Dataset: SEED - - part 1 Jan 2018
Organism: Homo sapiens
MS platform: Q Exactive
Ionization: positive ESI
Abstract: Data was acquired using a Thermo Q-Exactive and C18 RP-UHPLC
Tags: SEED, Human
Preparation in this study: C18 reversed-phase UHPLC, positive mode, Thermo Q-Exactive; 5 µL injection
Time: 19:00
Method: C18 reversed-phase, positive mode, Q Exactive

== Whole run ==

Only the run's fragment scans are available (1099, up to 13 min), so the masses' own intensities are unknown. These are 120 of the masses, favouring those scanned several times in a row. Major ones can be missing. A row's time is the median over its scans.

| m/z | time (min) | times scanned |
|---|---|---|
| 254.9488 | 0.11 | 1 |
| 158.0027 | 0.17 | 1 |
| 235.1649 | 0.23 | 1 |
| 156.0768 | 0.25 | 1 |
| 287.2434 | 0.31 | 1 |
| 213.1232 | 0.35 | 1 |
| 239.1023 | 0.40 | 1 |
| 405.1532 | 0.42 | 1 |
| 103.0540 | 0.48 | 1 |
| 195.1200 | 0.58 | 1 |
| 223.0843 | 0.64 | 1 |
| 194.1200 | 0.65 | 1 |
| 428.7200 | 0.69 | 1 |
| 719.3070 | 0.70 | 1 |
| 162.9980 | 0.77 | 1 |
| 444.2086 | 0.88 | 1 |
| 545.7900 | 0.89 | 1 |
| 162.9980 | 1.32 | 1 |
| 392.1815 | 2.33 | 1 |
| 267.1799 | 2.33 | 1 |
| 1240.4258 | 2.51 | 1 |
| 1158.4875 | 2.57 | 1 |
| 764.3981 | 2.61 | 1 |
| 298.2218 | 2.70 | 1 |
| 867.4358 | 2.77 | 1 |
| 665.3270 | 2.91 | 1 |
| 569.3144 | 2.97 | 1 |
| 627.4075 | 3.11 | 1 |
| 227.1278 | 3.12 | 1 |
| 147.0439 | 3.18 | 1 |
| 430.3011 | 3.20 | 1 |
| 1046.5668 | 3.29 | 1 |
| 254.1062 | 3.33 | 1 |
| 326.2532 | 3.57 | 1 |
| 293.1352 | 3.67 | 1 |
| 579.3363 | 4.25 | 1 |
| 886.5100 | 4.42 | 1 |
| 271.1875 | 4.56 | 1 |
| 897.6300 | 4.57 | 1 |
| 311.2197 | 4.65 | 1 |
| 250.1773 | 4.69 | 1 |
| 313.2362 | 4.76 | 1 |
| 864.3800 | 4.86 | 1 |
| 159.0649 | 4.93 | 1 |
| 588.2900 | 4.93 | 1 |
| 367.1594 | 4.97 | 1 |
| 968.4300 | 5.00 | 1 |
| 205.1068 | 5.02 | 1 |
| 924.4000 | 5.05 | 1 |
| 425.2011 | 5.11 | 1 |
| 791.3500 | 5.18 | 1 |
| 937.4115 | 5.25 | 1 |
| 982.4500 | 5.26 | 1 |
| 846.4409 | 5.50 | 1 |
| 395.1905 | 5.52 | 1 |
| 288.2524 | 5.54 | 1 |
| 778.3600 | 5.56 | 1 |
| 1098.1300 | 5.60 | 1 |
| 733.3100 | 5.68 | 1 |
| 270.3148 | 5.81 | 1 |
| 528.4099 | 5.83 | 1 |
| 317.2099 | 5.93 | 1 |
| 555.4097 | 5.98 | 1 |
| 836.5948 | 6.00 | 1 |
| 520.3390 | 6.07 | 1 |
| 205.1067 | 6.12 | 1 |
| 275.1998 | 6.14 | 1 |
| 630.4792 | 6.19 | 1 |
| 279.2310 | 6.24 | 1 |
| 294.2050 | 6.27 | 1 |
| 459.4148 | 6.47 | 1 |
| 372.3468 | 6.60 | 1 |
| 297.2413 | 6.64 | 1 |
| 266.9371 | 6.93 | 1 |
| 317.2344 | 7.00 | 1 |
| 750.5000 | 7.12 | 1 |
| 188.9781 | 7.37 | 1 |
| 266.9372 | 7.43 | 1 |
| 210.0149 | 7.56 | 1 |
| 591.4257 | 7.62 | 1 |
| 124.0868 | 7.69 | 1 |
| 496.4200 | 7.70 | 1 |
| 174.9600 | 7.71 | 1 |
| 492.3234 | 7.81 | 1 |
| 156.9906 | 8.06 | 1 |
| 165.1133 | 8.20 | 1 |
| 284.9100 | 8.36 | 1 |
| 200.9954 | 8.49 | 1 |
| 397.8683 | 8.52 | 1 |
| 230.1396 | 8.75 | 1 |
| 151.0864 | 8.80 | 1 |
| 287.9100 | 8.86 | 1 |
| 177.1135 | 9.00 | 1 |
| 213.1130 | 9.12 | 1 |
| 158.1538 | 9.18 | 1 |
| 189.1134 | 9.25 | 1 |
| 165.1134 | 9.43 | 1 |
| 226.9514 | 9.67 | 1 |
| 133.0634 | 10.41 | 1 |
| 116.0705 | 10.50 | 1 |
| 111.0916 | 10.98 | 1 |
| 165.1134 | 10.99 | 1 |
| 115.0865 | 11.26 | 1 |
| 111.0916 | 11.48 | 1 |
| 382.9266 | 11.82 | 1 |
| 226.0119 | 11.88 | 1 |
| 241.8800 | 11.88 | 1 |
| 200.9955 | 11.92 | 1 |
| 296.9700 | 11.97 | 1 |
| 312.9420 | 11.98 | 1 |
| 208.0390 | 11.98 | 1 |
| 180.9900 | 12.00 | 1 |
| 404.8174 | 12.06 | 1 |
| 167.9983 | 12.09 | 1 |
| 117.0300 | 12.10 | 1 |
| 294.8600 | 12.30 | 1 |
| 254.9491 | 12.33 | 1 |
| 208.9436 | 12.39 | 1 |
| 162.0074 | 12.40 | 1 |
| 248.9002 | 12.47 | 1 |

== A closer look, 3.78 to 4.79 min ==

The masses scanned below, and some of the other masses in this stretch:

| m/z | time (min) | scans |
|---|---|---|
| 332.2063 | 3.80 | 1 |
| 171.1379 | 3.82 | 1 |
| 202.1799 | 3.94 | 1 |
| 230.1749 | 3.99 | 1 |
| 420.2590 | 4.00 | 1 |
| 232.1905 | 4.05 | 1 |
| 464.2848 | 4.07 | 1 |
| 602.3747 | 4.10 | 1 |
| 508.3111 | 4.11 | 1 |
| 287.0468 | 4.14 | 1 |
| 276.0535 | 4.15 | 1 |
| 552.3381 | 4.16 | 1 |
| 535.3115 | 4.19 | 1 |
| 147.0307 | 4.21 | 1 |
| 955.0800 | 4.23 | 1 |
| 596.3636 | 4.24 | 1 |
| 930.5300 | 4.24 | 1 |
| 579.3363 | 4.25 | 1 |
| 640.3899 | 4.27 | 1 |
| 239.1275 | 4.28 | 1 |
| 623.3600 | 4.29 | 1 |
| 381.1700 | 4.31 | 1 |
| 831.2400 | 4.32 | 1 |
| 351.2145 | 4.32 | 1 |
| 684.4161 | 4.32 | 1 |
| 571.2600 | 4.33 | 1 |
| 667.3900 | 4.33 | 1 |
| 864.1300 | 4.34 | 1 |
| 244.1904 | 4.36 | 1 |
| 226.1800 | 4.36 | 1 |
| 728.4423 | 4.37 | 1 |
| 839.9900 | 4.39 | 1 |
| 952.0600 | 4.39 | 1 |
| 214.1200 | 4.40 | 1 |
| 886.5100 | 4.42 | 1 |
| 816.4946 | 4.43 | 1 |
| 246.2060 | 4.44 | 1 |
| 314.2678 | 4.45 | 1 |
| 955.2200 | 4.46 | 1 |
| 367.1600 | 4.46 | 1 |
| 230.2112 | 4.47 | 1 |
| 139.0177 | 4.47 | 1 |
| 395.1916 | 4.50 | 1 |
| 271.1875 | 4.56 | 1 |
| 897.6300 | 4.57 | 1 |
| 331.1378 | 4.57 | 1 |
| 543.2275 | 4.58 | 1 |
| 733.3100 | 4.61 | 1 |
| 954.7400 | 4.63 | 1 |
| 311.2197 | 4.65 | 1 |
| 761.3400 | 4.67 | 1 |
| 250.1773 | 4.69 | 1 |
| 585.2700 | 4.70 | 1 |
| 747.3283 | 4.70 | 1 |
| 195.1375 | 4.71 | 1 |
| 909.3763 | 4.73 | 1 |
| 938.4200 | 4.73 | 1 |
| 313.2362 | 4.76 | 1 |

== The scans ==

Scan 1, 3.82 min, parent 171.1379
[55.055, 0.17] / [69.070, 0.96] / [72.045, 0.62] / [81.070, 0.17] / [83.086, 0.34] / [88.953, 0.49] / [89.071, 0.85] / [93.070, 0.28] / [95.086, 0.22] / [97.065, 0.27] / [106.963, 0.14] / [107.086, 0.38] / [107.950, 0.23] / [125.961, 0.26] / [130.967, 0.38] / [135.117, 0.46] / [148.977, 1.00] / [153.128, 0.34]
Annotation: Ion C10H19O2+, likely [M+H]+ of C10H18O2; structure open.

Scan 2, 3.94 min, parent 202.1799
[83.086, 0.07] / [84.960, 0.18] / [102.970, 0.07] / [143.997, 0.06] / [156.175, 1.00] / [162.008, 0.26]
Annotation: Ion C11H24NO2+, likely [M+H]+ of C11H23NO2; structure open. Estimated probability 0.99.
Ranked candidates for C11H23NO2 [M+H]+: 2-aminoundecanoic acid, CCCCCCCCCC(N)C(=O)O: 45% | CC(C)CCCCCCC(N)C(=O)O (in silico): 7% | not listed: 48%
Annotated peaks: 156.175 C10H22N+ loss of CH2O2 | 83.086 C6H11+

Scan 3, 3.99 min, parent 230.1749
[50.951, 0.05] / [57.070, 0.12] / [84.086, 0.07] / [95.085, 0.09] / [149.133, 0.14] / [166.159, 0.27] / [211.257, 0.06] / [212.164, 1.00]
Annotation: Ion C12H24NO3+, likely [M+H]+ of C12H23NO3; structure open. Estimated probability 0.91. Class: Fatty Acyls.
Ranked candidates for C12H23NO3 [M+H]+: 12-amino-12-oxododecanoic acid, NC(=O)CCCCCCCCCCC(=O)O (in silico): 21% | not listed: 79%
Annotated peaks: 212.164 C12H22NO2+ loss of H2O | 166.159 C11H20N+ loss of CH2O2 + H2O | 149.133 C11H17+ | 95.085 C7H11+ | 57.070 C4H9+

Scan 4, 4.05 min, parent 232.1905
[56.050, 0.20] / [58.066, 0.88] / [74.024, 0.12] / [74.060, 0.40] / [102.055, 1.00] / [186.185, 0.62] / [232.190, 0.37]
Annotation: Ion C12H26NO3+, likely [M+H]+ of C12H25NO3; structure open. Estimated probability 1.00. Class: Carboxylic acids and derivatives.
Ranked candidates for C12H25NO3 [M+H]+: 2-amino-4-octoxybutanoic acid, CCCCCCCCOCCC(N)C(=O)O: 41% | not listed: 59%
Annotated peaks: 232.190 precursor | 186.185 C11H24NO+ loss of CH2O2 | 102.055 C4H8NO2+ | 74.060 C3H8NO+ | 74.024 C2H4NO2+ | 58.066 C3H8N+ | 56.050 C3H6N+

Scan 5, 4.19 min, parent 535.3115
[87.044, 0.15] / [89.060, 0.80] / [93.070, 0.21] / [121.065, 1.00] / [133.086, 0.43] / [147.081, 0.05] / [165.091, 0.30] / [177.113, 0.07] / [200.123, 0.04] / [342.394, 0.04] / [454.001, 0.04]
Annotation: Likely OCCOCCOCCOCCOCCOCCOCCOCCOCCOCCOc1ccccc1 (C26H46O11, [M+H]+). Estimated probability 0.72. Class: Phenol ethers.
Ranked candidates for C26H46O11 [M+H]+: OCCOCCOCCOCCOCCOCCOCCOCCOCCOCCOc1ccccc1: 72% | not listed: 28%
Annotated peaks: 177.113 C8H17O4+ from *CCOCCOCCOCCO | 165.091 C10H13O2+ from *CCOCCOc1ccccc1 | 147.081 C10H11O+ | 133.086 C6H13O3+ from *CCOCCOCCO | 121.065 C8H9O+ from *CCOc1ccccc1 | 93.070 C7H9+ | 89.060 C4H9O2+ from *CCOCCO | 87.044 C4H7O2+

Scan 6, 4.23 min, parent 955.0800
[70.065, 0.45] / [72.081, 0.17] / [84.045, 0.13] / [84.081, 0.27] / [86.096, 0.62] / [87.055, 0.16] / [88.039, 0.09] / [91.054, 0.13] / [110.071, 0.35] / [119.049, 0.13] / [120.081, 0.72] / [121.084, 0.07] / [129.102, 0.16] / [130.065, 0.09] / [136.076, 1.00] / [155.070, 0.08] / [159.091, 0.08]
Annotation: By mass alone: 159.091 C10H11N2+, 155.070 C8H11O3+, 130.065 C9H8N+, 120.081 C8H10N+, 91.054 C7H7+, 88.039 C3H6NO2+, 87.055 C3H7N2O+, 86.096 C5H12N+, 84.081 C5H10N+, 84.045 C4H6NO+, 72.081 C4H10N+, 70.065 C4H8N+. Formula: undetermined. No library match.

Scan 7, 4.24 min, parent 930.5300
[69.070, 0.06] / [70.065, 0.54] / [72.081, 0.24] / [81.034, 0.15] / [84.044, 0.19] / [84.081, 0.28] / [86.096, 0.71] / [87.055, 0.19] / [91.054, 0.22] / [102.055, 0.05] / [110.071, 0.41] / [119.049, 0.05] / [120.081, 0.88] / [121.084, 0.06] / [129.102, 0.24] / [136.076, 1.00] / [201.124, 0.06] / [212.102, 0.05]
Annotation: By mass alone: 120.081 C8H10N+, 110.071 C5H8N3+, 102.055 C4H8NO2+, 91.054 C7H7+, 87.055 C3H7N2O+, 86.096 C5H12N+, 84.081 C5H10N+, 84.044 C4H6NO+, 81.034 C5H5O+, 72.081 C4H10N+, 70.065 C4H8N+, 69.070 C5H9+. Formula: undetermined. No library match.

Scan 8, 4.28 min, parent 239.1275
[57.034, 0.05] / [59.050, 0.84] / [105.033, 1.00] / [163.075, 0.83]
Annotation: Ion C13H19O4+, likely [M+H]+ of C13H18O4; structure open. Estimated probability 0.98.
Ranked candidates for C13H18O4 [M+H]+: 2-[2-(2-methoxyethoxy)ethoxy]-1-phenylethanone, COCCOCCOCC(=O)c1ccccc1: 14% | 1-(2-hydroxypropoxy)propan-2-yl benzoate, CC(O)COCC(C)OC(=O)c1ccccc1: 9% | not listed: 77%
Annotated peaks: 163.075 C10H11O2+ loss of C3H8O2 | 105.033 C7H5O+ | 59.050 C3H7O+ | 57.034 C3H5O+

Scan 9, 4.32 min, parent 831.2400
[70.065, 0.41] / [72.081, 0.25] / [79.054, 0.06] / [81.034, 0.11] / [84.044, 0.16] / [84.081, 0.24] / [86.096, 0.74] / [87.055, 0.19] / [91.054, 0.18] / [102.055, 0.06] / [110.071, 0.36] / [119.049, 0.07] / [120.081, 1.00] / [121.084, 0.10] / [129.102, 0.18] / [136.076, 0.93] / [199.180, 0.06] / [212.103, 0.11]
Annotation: By mass alone: 120.081 C8H10N+, 102.055 C4H8NO2+, 91.054 C7H7+, 87.055 C3H7N2O+, 86.096 C5H12N+, 84.081 C5H10N+, 84.044 C4H6NO+, 81.034 C5H5O+, 79.054 C6H7+, 72.081 C4H10N+, 70.065 C4H8N+. Formula: undetermined. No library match.

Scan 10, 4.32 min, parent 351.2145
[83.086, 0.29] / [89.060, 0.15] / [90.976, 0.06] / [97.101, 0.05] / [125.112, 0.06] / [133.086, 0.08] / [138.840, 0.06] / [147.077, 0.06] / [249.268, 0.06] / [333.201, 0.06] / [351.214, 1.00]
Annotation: Tentative composition C18H32NaO5+. This ion alone may not settle the call. Estimated probability 0.52.
Annotated peaks: 351.214 precursor | 97.101 C7H13+ | 83.086 C6H11+

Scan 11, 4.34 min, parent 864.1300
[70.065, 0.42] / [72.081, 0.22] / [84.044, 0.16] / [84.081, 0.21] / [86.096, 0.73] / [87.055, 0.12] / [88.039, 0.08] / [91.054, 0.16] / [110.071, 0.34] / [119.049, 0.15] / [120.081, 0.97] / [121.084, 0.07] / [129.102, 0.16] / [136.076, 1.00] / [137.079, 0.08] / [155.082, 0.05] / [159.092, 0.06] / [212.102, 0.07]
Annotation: By mass alone: 159.092 C10H11N2+, 120.081 C8H10N+, 91.054 C7H7+, 88.039 C3H6NO2+, 87.055 C3H7N2O+, 86.096 C5H12N+, 84.081 C5H10N+, 84.044 C4H6NO+, 72.081 C4H10N+, 70.065 C4H8N+. Formula: undetermined. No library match.

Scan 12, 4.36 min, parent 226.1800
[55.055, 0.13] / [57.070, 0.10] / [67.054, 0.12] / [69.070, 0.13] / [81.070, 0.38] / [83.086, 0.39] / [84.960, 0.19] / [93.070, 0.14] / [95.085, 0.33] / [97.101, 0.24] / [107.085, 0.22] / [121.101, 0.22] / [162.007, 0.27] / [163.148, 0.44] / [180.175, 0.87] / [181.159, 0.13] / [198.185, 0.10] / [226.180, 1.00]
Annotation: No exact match. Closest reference: FA 13:1;O2 ([M+H-H2O]+ 227.1642), shifted by -0.9840 (+HN -O). That gives C13H24NO2+. Suggests O replaced by NH (such as acid to amide). Treat the relationship as a lead only.
Annotated peaks: 226.180 precursor | 181.159 C12H21O+ loss of CH3NO | 180.175 C12H22N+ loss of CH2O2 | 163.148 C12H19+ loss of CH5NO2 | 121.101 C9H13+ | 107.085 C8H11+ | 97.101 C7H13+ | 95.085 C7H11+ | 93.070 C7H9+ | 83.086 C6H11+ | 81.070 C6H9+ | 69.070 C5H9+ | 67.054 C5H7+ | 57.070 C4H9+ | 55.055 C4H7+

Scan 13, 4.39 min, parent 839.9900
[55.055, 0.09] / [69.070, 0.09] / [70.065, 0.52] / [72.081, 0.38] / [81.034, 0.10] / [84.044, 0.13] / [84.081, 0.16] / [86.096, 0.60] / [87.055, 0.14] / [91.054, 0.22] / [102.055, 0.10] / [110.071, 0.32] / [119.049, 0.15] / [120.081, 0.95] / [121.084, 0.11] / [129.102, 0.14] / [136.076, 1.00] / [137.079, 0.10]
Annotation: By mass alone: 120.081 C8H10N+, 102.055 C4H8NO2+, 91.054 C7H7+, 87.055 C3H7N2O+, 86.096 C5H12N+, 84.081 C5H10N+, 84.044 C4H6NO+, 81.034 C5H5O+, 72.081 C4H10N+, 70.065 C4H8N+, 69.070 C5H9+, 55.055 C4H7+. Formula: undetermined. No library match.

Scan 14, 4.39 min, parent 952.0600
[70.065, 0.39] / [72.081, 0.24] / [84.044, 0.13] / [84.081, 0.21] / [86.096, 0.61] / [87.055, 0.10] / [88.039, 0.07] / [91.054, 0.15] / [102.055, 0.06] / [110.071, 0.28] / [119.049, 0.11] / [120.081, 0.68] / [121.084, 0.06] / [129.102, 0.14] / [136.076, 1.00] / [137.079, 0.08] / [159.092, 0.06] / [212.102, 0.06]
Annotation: By mass alone: 159.092 C10H11N2+, 120.081 C8H10N+, 102.055 C4H8NO2+, 91.054 C7H7+, 88.039 C3H6NO2+, 87.055 C3H7N2O+, 86.096 C5H12N+, 84.081 C5H10N+, 84.044 C4H6NO+, 72.081 C4H10N+, 70.065 C4H8N+. Formula: undetermined. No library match.

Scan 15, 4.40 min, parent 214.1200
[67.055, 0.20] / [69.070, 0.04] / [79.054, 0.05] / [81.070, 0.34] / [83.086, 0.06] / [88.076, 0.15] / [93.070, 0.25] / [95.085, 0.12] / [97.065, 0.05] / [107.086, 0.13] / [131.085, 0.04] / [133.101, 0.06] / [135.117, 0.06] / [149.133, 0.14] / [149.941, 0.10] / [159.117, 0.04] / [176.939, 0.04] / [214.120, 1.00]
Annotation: Ion C12H17NNaO+, likely [M+Na]+ of C12H17NO; structure open. This ion alone may not settle the call. Estimated probability 0.81.
Annotated peaks: 214.120 precursor | 159.117 C12H15+ loss of H2NNaO | 149.133 C11H17+ loss of CNNaO | 135.117 C10H15+ loss of C2H2NNaO | 133.101 C10H13+ loss of C2H4NNaO | 131.085 C10H11+ loss of C2H6NNaO | 107.086 C8H11+ | 97.065 C6H9O+ | 95.085 C7H11+ | 93.070 C7H9+ | 88.076 C4H10NO+ | 83.086 C6H11+ | 81.070 C6H9+ | 79.054 C6H7+ | 69.070 C5H9+ | 67.055 C5H7+

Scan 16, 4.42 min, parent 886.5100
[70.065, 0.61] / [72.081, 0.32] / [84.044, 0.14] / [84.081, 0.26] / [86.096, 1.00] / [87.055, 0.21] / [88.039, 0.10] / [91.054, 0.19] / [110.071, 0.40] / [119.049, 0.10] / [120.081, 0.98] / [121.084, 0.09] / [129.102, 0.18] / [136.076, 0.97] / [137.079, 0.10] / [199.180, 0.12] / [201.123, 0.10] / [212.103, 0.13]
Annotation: By mass alone: 120.081 C8H10N+, 91.054 C7H7+, 88.039 C3H6NO2+, 87.055 C3H7N2O+, 86.096 C5H12N+, 84.081 C5H10N+, 84.044 C4H6NO+, 72.081 C4H10N+, 70.065 C4H8N+. Formula: undetermined. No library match.

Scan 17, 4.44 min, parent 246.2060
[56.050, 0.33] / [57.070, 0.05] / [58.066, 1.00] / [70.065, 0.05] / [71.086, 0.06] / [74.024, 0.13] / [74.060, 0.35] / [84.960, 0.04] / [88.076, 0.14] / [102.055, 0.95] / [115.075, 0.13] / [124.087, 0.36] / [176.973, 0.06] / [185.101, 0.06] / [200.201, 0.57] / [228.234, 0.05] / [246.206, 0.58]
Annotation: Ion C13H28NO3+, likely [M+H]+ of C13H27NO3; structure open. Estimated probability 0.98. Class: Carboxylic acids and derivatives.
Annotated peaks: 246.206 precursor | 200.201 C12H26NO+ loss of CH2O2 | 115.075 C6H11O2+ | 102.055 C4H8NO2+ | 88.076 C4H10NO+ | 74.060 C3H8NO+ | 74.024 C2H4NO2+ | 71.086 C5H11+ | 70.065 C4H8N+ | 58.066 C3H8N+ | 57.070 C4H9+ | 56.050 C3H6N+

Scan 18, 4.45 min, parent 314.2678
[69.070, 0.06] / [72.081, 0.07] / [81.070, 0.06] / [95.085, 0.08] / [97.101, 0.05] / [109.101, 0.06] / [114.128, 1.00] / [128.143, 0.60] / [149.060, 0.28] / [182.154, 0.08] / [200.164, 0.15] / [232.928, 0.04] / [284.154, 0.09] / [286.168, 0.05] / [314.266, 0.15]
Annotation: Ion formula C18H36NO3+; adduct and structure open. Estimated probability 0.95.
Annotated peaks: 314.266 precursor | 200.164 C11H22NO2+ | 182.154 C11H20NO+ | 128.143 C8H18N+ | 114.128 C7H16N+ | 109.101 C8H13+ | 97.101 C7H13+ | 95.085 C7H11+ | 81.070 C6H9+ | 72.081 C4H10N+ | 69.070 C5H9+

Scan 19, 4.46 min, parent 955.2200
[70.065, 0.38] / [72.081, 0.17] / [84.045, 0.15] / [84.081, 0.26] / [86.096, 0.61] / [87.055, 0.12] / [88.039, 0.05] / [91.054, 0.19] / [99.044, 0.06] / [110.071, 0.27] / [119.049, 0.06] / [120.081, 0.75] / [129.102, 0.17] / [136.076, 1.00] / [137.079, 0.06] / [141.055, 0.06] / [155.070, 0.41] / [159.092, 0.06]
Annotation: By mass alone: 159.092 C10H11N2+, 141.055 C7H9O3+, 120.081 C8H10N+, 99.044 C5H7O2+, 91.054 C7H7+, 88.039 C3H6NO2+, 87.055 C3H7N2O+, 86.096 C5H12N+, 84.081 C5H10N+, 84.045 C4H6NO+, 72.081 C4H10N+, 70.065 C4H8N+. Formula: undetermined. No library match.

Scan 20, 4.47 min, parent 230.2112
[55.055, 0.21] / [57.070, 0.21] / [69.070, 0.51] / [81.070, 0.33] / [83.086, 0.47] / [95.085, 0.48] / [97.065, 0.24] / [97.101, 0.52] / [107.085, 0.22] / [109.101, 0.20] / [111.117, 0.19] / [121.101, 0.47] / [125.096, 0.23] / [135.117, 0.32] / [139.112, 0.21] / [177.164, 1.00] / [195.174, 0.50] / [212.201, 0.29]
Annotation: Ion formula C13H28NO2+; adduct and structure open. Estimated probability 0.99. Class: Fatty Acyls.
Annotated peaks: 212.201 C13H26NO+ loss of H2O | 195.174 C13H23O+ loss of H2O + NH3 | 177.164 C13H21+ loss of 2 H2O + NH3 | 135.117 C10H15+ | 125.096 C8H13O+ | 121.101 C9H13+ | 111.117 C8H15+ | 109.101 C8H13+ | 107.085 C8H11+ | 97.101 C7H13+ | 97.065 C6H9O+ | 95.085 C7H11+ | 83.086 C6H11+ | 81.070 C6H9+ | 69.070 C5H9+ | 57.070 C4H9+ | 55.055 C4H7+

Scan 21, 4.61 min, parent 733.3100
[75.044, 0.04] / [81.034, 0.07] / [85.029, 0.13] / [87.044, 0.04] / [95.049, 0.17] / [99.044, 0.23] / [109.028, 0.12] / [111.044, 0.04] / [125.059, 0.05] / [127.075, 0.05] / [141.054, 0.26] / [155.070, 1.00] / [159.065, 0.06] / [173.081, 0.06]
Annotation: Level 4: C30H52O20 | [M+H]+.
Annotated peaks: 173.081 C8H13O4+ | 159.065 C7H11O4+ | 155.070 C8H11O3+ | 141.054 C7H9O3+ | 127.075 C7H11O2+ | 125.059 C7H9O2+ | 111.044 C6H7O2+ | 109.028 C6H5O2+ | 99.044 C5H7O2+ | 95.049 C6H7O+ | 87.044 C4H7O2+ | 85.029 C4H5O2+ | 81.034 C5H5O+ | 75.044 C3H7O2+

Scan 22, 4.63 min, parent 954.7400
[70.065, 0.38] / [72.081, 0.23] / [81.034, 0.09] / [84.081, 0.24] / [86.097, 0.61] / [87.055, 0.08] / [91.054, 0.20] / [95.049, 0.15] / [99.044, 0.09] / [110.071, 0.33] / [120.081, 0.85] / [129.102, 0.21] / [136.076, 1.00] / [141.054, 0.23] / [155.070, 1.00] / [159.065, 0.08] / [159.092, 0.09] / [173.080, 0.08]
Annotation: By mass alone: 159.092 C10H11N2+, 136.076 C8H10NO+, 129.102 C6H13N2O+, 120.081 C8H10N+, 110.071 C5H8N3+, 95.049 C6H7O+, 91.054 C7H7+, 87.055 C3H7N2O+, 86.097 C5H12N+, 84.081 C5H10N+, 81.034 C5H5O+, 72.081 C4H10N+, 70.065 C4H8N+. Formula: undetermined. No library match.

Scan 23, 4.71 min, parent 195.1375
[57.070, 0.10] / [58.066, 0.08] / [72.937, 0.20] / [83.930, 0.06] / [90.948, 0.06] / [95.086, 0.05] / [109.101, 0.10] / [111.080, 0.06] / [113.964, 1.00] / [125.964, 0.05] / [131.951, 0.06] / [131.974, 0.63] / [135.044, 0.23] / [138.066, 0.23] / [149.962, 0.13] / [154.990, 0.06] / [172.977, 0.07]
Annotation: Ion formula C12H19O2+; adduct and structure open. A better scan would help confirm this. Some main peaks are unassigned, so the spectrum may be mixed.

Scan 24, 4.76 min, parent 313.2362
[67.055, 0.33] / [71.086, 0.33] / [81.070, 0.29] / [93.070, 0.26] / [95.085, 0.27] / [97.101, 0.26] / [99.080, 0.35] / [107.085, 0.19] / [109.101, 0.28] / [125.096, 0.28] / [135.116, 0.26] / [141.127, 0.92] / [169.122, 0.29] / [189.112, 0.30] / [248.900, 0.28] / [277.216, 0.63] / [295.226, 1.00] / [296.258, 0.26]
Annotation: Ion formula C18H33O4+; adduct and structure open. Estimated probability 1.00.
Annotated peaks: 295.226 C18H31O3+ loss of H2O | 277.216 C18H29O2+ loss of 2 H2O | 189.112 C9H17O4+ | 169.122 C10H17O2+ | 141.127 C9H17O+ | 135.116 C10H15+ | 125.096 C8H13O+ | 109.101 C8H13+ | 107.085 C8H11+ | 99.080 C6H11O+ | 97.101 C7H13+ | 95.085 C7H11+ | 93.070 C7H9+ | 81.070 C6H9+ | 71.086 C5H11+ | 67.055 C5H7+

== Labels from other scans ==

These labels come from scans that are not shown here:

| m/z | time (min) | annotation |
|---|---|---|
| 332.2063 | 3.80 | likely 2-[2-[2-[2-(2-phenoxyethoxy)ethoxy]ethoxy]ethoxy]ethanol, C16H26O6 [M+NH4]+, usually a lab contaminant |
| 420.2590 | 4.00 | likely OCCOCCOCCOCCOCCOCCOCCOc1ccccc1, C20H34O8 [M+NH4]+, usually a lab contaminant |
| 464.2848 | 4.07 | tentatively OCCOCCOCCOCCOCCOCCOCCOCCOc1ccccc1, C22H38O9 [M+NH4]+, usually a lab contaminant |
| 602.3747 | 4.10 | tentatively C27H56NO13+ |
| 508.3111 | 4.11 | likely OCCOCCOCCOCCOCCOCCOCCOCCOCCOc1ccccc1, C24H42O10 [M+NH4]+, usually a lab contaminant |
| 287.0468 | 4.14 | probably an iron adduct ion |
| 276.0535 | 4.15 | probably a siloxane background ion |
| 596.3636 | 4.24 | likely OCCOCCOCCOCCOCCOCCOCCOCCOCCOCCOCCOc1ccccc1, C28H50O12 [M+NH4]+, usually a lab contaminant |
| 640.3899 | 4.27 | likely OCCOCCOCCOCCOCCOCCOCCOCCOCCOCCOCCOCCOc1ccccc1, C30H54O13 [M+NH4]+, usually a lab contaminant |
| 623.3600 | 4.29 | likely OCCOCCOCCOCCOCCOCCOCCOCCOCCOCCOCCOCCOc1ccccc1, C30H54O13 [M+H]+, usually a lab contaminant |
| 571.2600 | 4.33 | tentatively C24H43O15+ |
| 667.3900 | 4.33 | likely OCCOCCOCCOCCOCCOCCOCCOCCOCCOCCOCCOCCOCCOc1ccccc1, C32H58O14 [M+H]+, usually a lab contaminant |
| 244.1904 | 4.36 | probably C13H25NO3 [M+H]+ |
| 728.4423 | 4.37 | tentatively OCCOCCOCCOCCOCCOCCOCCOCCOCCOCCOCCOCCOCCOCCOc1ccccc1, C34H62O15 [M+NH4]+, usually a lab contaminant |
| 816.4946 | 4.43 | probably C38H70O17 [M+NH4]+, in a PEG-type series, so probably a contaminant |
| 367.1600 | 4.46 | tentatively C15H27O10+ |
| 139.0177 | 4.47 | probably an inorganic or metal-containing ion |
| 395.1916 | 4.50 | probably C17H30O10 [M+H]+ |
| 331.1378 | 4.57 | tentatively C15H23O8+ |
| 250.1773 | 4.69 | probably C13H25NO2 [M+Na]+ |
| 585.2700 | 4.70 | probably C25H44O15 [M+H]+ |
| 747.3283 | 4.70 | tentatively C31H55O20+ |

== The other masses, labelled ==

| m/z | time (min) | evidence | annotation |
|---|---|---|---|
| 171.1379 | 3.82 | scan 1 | probably C10H18O2 [M+H]+ |
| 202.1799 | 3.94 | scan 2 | probably C11H23NO2 [M+H]+ |
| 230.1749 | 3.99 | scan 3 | probably C12H23NO3 [M+H]+ |
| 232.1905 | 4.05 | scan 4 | probably C12H25NO3 [M+H]+ |
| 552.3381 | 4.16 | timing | probably [M+NH4]+ of the molecule that gives 535.3115 (likely OCCOCCOCCOCCOCCOCCOCCOCCOCCOCCOc1ccccc1), usually a lab contaminant |
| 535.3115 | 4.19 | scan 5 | likely OCCOCCOCCOCCOCCOCCOCCOCCOCCOCCOc1ccccc1, C26H46O11 [M+H]+, usually a lab contaminant |
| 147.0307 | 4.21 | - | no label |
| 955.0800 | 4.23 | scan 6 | no label |
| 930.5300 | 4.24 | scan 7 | no label |
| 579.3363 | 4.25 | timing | probably [M+H]+ of the molecule that gives 596.3636 (likely OCCOCCOCCOCCOCCOCCOCCOCCOCCOCCOCCOc1ccccc1), usually a lab contaminant |
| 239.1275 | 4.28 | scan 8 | probably C13H18O4 [M+H]+ |
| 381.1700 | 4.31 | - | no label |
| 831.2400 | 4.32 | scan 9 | no label |
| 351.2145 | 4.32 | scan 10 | tentatively C18H32NaO5+ |
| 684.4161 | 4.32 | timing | probably [M+NH4]+ of the molecule that gives 667.3900 (C32H58O14), usually a lab contaminant |
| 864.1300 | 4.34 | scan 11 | no label |
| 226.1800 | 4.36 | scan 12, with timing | probably [M+H-H2O]+ of the molecule that gives 244.1904 (C13H25NO3) |
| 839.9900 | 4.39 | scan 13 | no label |
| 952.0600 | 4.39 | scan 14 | no label |
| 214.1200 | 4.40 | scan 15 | probably C12H17NO [M+Na]+ |
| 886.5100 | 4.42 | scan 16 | no label |
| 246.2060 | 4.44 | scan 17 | probably C13H27NO3 [M+H]+ |
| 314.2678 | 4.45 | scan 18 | C18H36NO3+ |
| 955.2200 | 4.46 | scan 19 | no label |
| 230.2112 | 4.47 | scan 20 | C13H28NO2+ |
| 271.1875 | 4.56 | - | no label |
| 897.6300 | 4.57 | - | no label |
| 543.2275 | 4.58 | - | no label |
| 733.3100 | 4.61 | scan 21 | probably C30H52O20 [M+H]+ |
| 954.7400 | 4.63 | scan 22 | no label |
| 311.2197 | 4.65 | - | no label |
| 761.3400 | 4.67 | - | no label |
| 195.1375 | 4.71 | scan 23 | probably C12H19O2+ (the spectrum may be mixed) |
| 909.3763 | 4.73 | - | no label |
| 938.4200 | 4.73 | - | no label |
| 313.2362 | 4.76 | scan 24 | C18H33O4+ |

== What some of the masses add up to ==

- At 4.19 min, 2 masses probably come from one molecule, likely OCCOCCOCCOCCOCCOCCOCCOCCOCCOCCOc1ccccc1 (C26H46O11), usually a lab contaminant: 535.3115 [M+H]+ and 552.3381 [M+NH4]+.
- At 4.24 min, 2 masses probably come from one molecule, likely OCCOCCOCCOCCOCCOCCOCCOCCOCCOCCOCCOc1ccccc1 (C28H50O12), usually a lab contaminant: 596.3636 [M+NH4]+ and 579.3363 [M+H]+.
- At 4.33 min, 2 masses probably come from one molecule, likely OCCOCCOCCOCCOCCOCCOCCOCCOCCOCCOCCOCCOCCOc1ccccc1 (C32H58O14), usually a lab contaminant: 667.3900 [M+H]+ and 684.4161 [M+NH4]+.
- At 4.36 min, 2 masses probably come from one molecule, C13H25NO3: 244.1904 [M+H]+ and 226.1800 [M+H-H2O]+.